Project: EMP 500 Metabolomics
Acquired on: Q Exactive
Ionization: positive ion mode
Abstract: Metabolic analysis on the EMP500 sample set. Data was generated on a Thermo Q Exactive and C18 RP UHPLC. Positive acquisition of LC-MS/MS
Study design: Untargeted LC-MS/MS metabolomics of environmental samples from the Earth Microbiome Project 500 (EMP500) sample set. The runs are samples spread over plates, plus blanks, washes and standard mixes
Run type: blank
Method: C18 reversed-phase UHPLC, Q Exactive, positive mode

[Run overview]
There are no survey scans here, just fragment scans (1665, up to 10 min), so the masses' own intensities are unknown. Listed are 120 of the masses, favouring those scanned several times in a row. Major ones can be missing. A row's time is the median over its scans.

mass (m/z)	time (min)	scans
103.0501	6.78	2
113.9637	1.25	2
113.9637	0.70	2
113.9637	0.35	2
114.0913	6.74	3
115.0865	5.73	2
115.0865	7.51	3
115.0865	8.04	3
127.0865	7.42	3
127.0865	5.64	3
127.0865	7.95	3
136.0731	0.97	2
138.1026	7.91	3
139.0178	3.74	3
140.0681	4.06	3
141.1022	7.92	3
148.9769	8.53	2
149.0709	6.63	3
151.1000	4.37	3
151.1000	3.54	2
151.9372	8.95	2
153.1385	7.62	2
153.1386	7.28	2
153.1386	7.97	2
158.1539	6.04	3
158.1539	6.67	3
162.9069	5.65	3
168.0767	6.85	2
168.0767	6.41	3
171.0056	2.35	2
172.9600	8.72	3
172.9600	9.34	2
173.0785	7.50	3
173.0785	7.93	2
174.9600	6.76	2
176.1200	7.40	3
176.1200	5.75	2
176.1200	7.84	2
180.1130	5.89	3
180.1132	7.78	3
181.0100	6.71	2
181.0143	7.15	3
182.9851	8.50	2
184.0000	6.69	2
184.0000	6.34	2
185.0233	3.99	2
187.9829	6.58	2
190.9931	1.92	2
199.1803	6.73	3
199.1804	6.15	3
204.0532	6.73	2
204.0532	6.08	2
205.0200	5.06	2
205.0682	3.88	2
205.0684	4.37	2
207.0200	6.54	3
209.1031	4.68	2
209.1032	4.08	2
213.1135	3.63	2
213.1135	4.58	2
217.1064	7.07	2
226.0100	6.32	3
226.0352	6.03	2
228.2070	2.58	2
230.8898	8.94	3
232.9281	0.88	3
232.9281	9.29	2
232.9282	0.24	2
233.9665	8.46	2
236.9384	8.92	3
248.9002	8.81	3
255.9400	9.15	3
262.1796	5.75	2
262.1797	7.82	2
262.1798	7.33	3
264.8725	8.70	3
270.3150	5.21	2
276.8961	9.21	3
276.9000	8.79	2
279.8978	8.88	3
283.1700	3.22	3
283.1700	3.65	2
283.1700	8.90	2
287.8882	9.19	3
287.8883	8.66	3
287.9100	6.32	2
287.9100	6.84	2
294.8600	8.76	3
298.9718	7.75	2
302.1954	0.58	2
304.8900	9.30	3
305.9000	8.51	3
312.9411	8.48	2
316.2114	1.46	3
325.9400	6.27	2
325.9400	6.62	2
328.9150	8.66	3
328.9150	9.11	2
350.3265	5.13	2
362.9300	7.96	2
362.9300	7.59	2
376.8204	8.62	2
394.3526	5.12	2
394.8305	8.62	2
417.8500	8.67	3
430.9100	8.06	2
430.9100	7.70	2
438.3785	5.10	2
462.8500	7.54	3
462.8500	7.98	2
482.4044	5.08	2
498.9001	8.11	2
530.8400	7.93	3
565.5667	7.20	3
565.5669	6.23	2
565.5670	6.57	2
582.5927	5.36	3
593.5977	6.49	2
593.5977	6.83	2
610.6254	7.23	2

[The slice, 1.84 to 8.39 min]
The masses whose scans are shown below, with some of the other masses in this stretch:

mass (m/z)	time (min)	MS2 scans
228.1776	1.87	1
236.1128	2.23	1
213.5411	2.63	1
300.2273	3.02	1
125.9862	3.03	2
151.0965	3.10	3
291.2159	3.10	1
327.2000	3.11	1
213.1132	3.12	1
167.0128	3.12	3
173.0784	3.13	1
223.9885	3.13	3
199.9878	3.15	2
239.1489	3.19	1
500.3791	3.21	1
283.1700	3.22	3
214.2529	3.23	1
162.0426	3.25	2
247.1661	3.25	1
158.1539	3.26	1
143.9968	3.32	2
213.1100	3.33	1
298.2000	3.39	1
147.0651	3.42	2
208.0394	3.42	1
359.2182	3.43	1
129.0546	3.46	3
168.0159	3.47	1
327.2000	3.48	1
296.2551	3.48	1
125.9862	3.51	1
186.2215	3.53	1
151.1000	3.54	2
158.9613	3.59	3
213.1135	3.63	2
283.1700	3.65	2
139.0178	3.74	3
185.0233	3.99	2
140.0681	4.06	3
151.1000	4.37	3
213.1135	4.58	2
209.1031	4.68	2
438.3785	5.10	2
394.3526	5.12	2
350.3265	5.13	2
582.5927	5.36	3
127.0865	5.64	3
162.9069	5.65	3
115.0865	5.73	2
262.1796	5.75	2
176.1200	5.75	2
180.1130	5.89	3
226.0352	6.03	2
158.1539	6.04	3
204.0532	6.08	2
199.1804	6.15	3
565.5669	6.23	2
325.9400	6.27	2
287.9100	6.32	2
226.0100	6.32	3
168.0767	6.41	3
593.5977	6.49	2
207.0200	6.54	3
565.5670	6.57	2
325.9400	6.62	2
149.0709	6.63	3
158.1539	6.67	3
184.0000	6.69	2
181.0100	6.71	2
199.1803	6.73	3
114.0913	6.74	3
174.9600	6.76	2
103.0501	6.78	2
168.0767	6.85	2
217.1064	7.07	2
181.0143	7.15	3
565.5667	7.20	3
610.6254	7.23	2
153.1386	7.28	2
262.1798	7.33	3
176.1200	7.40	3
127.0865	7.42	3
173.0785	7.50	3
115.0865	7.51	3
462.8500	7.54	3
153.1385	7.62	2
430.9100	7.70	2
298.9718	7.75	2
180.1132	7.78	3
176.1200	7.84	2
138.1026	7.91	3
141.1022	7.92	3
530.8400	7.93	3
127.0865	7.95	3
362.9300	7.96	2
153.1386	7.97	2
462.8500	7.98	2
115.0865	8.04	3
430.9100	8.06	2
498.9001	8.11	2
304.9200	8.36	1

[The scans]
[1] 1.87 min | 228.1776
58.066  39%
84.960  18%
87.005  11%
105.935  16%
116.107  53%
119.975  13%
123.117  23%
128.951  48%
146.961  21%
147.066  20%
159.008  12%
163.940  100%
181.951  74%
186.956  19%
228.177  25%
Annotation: Small ions: 123.117 C9H15+, 58.066 C3H8N+.

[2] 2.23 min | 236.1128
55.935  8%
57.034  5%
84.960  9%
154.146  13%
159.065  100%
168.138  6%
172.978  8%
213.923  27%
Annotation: [M+NH4]+ of C9H14O6, probably triacetin, CC(=O)OCC(COC(C)=O)OC(C)=O.
Chance of each structure for C9H14O6 [M+NH4]+:
  triacetin, CC(=O)OCC(COC(C)=O)OC(C)=O (85%)
  none of these (15%)
Peak assignments:
  159.065 C7H11O4+ (C2H7NO2 lost)
  57.034 C3H5O+ (C6H13NO5 lost)

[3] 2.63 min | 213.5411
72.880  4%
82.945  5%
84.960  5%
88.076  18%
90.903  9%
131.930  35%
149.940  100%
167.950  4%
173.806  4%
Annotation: Reads as inorganic or metal-containing ion.

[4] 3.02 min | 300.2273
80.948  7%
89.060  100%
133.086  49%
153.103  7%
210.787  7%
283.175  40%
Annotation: Small ions: 133.086 C6H13O3+, 89.060 C4H9O2+. Possible markers: 133.086 (polyethylene glycol unit), 89.060 (polyethylene glycol unit).

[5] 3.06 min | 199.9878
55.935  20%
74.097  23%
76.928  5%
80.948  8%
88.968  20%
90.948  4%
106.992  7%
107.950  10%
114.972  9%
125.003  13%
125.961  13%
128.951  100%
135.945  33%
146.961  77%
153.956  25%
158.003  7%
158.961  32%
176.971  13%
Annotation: Reads as inorganic or metal-containing ion.

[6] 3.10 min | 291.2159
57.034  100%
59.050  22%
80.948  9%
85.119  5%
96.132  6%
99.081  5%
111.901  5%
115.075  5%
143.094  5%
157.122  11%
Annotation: C15H31O5+; most likely C15H30O5 as [M+H]+. No structure assigned. Likely class: Organooxygen compounds.
Chance of each structure:
  C=CCOCC(C)OCC(C)OCC(C)OCC(C)O as [M+H]+ (34%)
  2-[2-[2-(2-prop-2-enoxypropoxy)propoxy]propoxy]propan-1-ol, C=CCOC(C)COC(C)COC(C)COC(C)CO as [M+H]+ (12%)
  PPG (5), CC(O)COC(C)COC(C)COC(C)COC(C)CO as [M+H-H2O]+ (7%)
  none of these (47%)
Peak assignments:
  157.122 C9H17O2+ (C6H14O3 lost)
  115.075 C6H11O2+ (C9H20O3 lost)
  99.081 C6H11O+ (C9H20O4 lost)
  59.050 C3H7O+
  57.034 C3H5O+

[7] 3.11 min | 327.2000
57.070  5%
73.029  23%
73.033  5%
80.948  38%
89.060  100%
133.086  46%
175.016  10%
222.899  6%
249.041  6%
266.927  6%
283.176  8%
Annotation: [M+H]+ of C14H30O8, probably heptaethylene glycol, OCCOCCOCCOCCOCCOCCOCCO. Likely class: Organooxygen compounds.
Chance of each structure for C14H30O8 [M+H]+:
  heptaethylene glycol, OCCOCCOCCOCCOCCOCCOCCO (70%)
  none of these (30%)
Peak assignments:
  283.176 C12H27O7+ (C2H4O lost)
  133.086 C6H13O3+ from *CCOCCOCCO
  89.060 C4H9O2+ from *CCOCCO
  73.029 C3H5O2+
  57.070 C4H9+

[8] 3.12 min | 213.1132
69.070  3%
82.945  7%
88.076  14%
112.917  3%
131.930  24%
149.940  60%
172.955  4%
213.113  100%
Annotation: Reads as inorganic or metal-containing ion.

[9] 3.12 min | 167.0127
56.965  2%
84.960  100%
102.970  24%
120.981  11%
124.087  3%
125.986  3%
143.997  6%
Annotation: Likely calcium adduct ion: CaC5H7N2O2+.

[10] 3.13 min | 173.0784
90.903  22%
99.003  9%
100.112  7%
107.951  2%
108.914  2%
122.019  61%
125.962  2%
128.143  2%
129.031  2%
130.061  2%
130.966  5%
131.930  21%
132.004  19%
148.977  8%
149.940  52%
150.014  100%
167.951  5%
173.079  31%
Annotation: Tentative composition C6H14NaO4+. A better scan would help confirm this. Much of the strong signal is not assigned to this ion.

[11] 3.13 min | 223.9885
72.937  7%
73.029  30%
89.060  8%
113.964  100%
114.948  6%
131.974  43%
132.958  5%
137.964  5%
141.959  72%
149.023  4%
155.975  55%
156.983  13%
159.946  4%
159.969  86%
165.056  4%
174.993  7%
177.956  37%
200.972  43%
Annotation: Reads as inorganic or metal-containing ion.

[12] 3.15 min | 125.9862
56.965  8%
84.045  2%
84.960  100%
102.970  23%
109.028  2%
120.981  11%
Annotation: Likely calcium adduct ion: CaC3H4NO2+.

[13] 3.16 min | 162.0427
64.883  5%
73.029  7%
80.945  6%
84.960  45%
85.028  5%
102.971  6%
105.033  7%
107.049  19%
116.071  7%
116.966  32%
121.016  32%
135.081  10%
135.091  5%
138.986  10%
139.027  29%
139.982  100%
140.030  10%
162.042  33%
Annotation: Small ions: 85.028 C4H5O2+.

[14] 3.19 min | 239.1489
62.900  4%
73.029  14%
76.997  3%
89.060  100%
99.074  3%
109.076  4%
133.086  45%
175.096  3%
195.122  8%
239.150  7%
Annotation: [M+H]+ of C10H22O6, probably pentaethylene glycol, OCCOCCOCCOCCOCCO. Likely class: Organooxygen compounds.
Chance of each structure for C10H22O6 [M+H]+:
  pentaethylene glycol, OCCOCCOCCOCCOCCO (86%)
  none of these (14%)
Peak assignments:
  239.150 C10H23O6+ precursor
  195.122 C8H19O5+ (C2H4O lost)
  133.086 C6H13O3+ from *CCOCCOCCO
  89.060 C4H9O2+ from *CCOCCO
  73.029 C3H5O2+

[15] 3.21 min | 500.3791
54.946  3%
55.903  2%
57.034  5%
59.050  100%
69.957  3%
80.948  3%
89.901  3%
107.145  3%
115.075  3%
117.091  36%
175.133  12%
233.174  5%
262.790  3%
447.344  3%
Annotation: [M+NH4]+ of C24H50O9, probably PPG (8), CC(O)COC(C)COC(C)COC(C)COC(C)COC(C)COC(C)COC(C)CO. Likely class: Organooxygen compounds.
Chance of each structure for C24H50O9 [M+NH4]+:
  PPG (8), CC(O)COC(C)COC(C)COC(C)COC(C)COC(C)COC(C)COC(C)CO (72%)
  CC(O)COC(C)COC(C)COC(C)COCC(C)OCC(C)OCC(C)OCC(C)O (6%)
  none of these (22%)
Peak assignments:
  175.133 C9H19O3+
  117.091 C6H13O2+
  59.050 C3H7O+
  57.034 C3H5O+

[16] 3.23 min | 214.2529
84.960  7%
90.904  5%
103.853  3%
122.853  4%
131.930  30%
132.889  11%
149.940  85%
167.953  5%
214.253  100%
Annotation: Tentative composition C14H32N+. Much of the strong signal is not assigned to this ion.

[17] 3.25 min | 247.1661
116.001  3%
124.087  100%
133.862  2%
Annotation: Composition C12H19N6+; not identified further. A better scan would help confirm this.
Peak assignments:
  124.087 C6H10N3+ (C6H9N3 lost)

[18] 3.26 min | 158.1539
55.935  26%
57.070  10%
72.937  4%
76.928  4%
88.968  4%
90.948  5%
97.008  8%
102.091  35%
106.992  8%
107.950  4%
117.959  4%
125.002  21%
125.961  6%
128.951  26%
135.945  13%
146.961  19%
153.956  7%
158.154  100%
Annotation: C9H20NO+; most likely C9H19NO as [M+H]+. No structure assigned.

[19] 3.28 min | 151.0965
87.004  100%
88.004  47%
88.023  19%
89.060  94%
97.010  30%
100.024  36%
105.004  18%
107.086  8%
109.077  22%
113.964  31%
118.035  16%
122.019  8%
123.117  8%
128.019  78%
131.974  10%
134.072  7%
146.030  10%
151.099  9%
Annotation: Composition C6H15O4+; not identified further. Much of the strong signal is not assigned to this ion.

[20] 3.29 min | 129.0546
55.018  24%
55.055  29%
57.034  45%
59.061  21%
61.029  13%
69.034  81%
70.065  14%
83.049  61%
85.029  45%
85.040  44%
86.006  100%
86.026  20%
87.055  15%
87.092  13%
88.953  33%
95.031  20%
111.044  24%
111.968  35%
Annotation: Mass differences fit H2O to 111.044, CH2O2 to 83.049, C2H4O2 to 69.034, C2H2O3 to 55.055. Small ions: 111.044 C6H7O2+, 87.055 C3H7N2O+, 85.040 C3H5N2O+, 85.029 C4H5O2+, 83.049 C5H7O+, 69.034 C4H5O+, 61.029 C2H5O2+, 59.061 C2H7N2+, 57.034 C3H5O+, 55.055 C4H7+, 55.018 C3H3O+.

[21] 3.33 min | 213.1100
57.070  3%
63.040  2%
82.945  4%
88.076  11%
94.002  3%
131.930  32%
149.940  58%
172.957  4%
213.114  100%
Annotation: Reads as inorganic or metal-containing ion.

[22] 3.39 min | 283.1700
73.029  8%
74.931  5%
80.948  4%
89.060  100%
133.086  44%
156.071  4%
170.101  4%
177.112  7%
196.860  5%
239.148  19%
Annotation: Small ions: 89.060 C4H9O2+, 73.029 C3H5O2+. Possible markers: 89.060 (polyethylene glycol unit).

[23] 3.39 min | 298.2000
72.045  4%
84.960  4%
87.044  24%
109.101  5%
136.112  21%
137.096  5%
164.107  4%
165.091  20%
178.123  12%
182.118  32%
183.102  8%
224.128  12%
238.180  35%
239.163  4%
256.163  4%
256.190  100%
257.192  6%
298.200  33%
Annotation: Tentative composition C16H28NO4+.
Peak assignments:
  298.200 C16H28NO4+ precursor
  256.190 C14H26NO3+ (C2H2O lost)
  238.180 C14H24NO2+ (C2H4O2 lost)
  224.128 C12H18NO3+ (C4H10O lost)
  183.102 C10H15O3+ (C6H13NO lost)
  182.118 C10H16NO2+ (C6H12O2 lost)
  178.123 C11H16NO+ (C5H12O3 lost)
  165.091 C10H13O2+ (C6H15NO2 lost)
  137.096 C9H13O+ (C7H15NO3 lost)
  136.112 C9H14N+ (C7H14O4 lost)
  109.101 C8H13+ (C8H15NO4 lost)
  87.044 C4H7O2+
  72.045 C3H6NO+

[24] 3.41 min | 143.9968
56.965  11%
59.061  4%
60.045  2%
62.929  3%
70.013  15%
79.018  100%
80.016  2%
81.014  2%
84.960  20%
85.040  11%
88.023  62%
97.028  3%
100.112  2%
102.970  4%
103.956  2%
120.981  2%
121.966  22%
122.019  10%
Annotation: Small ions: 79.018 C5H3O+.

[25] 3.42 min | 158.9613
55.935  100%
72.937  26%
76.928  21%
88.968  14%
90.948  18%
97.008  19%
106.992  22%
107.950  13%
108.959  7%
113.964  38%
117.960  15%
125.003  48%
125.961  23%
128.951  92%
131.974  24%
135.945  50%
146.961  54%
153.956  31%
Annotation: Reads as salt cluster ion.

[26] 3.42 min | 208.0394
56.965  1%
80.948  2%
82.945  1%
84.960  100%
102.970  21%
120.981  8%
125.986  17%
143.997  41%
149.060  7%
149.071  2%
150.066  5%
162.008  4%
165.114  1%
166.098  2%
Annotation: Likely calcium adduct ion: CaC7H10N3O2+.

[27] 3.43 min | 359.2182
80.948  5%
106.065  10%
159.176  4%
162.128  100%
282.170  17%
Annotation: Ranked ion formulas (unconfirmed): C17H31N2O6+, score 0.38. Small ions: 162.128 C11H16N+, 106.065 C7H8N+.

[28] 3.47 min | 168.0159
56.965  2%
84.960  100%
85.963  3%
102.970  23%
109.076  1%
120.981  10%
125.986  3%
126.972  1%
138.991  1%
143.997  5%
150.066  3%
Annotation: Reads as inorganic or metal-containing ion.

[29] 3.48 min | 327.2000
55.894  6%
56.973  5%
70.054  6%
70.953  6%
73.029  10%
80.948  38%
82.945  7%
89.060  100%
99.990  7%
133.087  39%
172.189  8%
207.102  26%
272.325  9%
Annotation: [M+H]+ of C14H30O8, probably heptaethylene glycol, OCCOCCOCCOCCOCCOCCOCCO. Likely class: Organooxygen compounds. A better scan would help confirm this.
Chance of each structure for C14H30O8 [M+H]+:
  heptaethylene glycol, OCCOCCOCCOCCOCCOCCOCCO (89%)
  none of these (11%)
Peak assignments:
  133.087 C6H13O3+ from *CCOCCOCCO
  89.060 C4H9O2+ from *CCOCCO
  73.029 C3H5O2+

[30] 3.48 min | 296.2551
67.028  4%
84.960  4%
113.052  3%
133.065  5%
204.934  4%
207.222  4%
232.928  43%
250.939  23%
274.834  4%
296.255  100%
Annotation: Reads as inorganic or metal-containing ion.

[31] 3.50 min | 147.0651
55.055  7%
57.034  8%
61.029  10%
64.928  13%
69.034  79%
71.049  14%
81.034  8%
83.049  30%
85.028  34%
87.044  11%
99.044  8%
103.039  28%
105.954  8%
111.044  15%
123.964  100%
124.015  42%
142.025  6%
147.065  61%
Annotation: Composition C6H11O4+; not identified further. Possibly formed in the source.
Peak assignments:
  147.065 C6H11O4+ precursor
  111.044 C6H7O2+ (2 H2O lost)
  103.039 C4H7O3+ (C2H4O lost)
  99.044 C5H7O2+ (CH4O2 lost)
  87.044 C4H7O2+ (C2H4O2 lost)
  85.028 C4H5O2+ (C2H6O2 lost)
  83.049 C5H7O+ (CH2O2 + H2O lost)
  81.034 C5H5O+
  71.049 C4H7O+ (C2H4O3 lost)
  69.034 C4H5O+ (C2H6O3 lost)
  61.029 C2H5O2+ (C4H6O2 lost)
  57.034 C3H5O+ (C3H6O3 lost)
  55.055 C4H7+ (C2H4O4 lost)

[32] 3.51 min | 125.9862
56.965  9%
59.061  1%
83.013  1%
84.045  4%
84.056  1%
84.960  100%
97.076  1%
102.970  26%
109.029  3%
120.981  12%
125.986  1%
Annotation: Likely calcium adduct ion: CaC3H4NO2+.

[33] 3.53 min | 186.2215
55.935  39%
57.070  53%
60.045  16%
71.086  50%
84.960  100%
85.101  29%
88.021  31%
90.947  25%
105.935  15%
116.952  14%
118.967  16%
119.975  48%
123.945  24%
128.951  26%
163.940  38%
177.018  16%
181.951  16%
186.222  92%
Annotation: Composition C12H28N+; not identified further. Much of the strong signal is not assigned to this ion.

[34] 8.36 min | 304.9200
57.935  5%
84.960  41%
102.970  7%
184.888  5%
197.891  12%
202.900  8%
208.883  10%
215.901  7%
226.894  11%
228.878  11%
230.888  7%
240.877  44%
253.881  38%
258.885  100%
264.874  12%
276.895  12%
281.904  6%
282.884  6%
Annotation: Reads as inorganic or metal-containing ion.

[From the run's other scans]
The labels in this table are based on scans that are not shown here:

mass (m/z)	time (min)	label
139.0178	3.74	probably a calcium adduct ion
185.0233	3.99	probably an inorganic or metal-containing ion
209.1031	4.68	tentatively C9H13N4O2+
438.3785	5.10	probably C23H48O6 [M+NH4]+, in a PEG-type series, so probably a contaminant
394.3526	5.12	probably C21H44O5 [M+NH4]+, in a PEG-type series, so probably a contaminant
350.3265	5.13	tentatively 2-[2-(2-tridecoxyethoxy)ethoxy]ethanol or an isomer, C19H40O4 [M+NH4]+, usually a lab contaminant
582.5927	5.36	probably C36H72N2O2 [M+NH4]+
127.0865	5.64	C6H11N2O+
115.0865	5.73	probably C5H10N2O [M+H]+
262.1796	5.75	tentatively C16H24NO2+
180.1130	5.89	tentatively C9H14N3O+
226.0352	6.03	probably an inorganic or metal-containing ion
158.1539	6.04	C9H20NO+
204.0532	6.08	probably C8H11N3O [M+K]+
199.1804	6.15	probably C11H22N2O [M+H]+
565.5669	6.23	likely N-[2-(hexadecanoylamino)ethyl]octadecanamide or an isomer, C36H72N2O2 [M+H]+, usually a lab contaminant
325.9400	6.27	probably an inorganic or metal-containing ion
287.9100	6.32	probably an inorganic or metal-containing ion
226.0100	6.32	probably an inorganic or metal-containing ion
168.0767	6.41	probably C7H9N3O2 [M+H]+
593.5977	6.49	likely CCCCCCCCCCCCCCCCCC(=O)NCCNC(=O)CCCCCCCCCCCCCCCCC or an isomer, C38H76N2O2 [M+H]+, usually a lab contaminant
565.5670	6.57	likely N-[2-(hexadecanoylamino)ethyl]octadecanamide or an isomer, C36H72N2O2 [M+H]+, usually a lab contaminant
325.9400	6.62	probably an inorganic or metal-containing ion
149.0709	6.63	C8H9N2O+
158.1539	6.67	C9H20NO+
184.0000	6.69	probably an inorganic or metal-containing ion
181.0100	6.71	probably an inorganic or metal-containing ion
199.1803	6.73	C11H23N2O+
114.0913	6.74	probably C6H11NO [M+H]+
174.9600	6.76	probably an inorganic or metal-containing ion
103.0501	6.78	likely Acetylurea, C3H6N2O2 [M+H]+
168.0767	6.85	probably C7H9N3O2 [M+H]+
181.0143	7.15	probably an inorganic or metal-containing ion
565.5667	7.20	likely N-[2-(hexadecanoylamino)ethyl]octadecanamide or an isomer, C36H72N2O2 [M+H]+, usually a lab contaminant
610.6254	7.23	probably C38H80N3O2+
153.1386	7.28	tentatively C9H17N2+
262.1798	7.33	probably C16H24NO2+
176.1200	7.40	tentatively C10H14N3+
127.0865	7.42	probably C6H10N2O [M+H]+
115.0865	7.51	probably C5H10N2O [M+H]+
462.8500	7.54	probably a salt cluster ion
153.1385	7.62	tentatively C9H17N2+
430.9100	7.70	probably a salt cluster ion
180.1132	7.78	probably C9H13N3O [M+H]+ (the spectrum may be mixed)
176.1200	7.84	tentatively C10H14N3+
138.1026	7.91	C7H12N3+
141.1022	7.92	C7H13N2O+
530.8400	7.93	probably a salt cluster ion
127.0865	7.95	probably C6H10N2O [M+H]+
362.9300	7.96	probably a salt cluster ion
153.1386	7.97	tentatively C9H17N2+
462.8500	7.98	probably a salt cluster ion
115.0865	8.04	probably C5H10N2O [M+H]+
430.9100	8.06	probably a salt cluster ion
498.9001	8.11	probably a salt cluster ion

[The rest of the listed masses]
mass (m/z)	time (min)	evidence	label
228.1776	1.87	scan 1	unlabelled
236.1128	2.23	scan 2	likely triacetin, C9H14O6 [M+NH4]+
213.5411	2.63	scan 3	probably an inorganic or metal-containing ion
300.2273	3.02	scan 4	unlabelled
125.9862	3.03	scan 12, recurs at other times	probably a calcium adduct ion (perhaps background, or a peak's tail)
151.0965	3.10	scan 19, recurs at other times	probably C6H15O4+ (the spectrum may be mixed) (perhaps background, or a peak's tail)
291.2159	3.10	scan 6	probably C15H30O5 [M+H]+
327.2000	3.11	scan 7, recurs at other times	likely heptaethylene glycol, C14H30O8 [M+H]+, usually a lab contaminant (perhaps background, or a peak's tail)
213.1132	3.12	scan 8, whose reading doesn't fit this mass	unlabelled
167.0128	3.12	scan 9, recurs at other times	probably a calcium adduct ion (perhaps background, or a peak's tail)
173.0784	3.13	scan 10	tentatively C6H14NaO4+ (the spectrum may be mixed)
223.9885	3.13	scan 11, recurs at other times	probably an inorganic or metal-containing ion (perhaps background, or a peak's tail)
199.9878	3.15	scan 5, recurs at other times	probably an inorganic or metal-containing ion (perhaps background, or a peak's tail)
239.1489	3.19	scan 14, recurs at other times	likely pentaethylene glycol, C10H22O6 [M+H]+, usually a lab contaminant (perhaps background, or a peak's tail)
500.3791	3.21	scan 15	likely PPG (8), C24H50O9 [M+NH4]+, usually a lab contaminant
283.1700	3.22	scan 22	unlabelled
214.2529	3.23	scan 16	tentatively C14H32N+ (the spectrum may be mixed)
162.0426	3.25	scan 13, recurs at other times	unlabelled (perhaps background, or a peak's tail)
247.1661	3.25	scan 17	probably C12H19N6+
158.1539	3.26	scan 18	probably C9H19NO [M+H]+
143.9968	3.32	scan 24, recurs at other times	unlabelled (perhaps background, or a peak's tail)
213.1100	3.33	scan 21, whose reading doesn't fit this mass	unlabelled
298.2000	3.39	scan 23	tentatively C16H28NO4+
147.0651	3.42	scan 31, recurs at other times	C6H11O4+ (perhaps background, or a peak's tail)
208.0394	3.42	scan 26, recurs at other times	probably a calcium adduct ion (perhaps background, or a peak's tail)
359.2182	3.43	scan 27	unlabelled
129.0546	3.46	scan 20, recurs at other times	unlabelled (perhaps background, or a peak's tail)
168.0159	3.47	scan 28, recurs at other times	probably an inorganic or metal-containing ion (perhaps background, or a peak's tail)
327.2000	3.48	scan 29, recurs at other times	likely heptaethylene glycol, C14H30O8 [M+H]+, usually a lab contaminant (perhaps background, or a peak's tail)
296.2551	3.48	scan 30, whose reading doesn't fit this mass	unlabelled
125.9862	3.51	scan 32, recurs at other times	probably a calcium adduct ion (perhaps background, or a peak's tail)
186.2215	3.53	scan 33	probably C12H28N+ (the spectrum may be mixed)
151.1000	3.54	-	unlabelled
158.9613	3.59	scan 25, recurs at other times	probably a salt cluster ion (perhaps background, or a peak's tail)
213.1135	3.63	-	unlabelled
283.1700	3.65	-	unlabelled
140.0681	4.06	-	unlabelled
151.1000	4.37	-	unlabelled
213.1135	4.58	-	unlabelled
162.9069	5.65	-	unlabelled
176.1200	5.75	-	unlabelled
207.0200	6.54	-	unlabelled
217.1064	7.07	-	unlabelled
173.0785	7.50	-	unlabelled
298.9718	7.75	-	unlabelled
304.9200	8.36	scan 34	probably an inorganic or metal-containing ion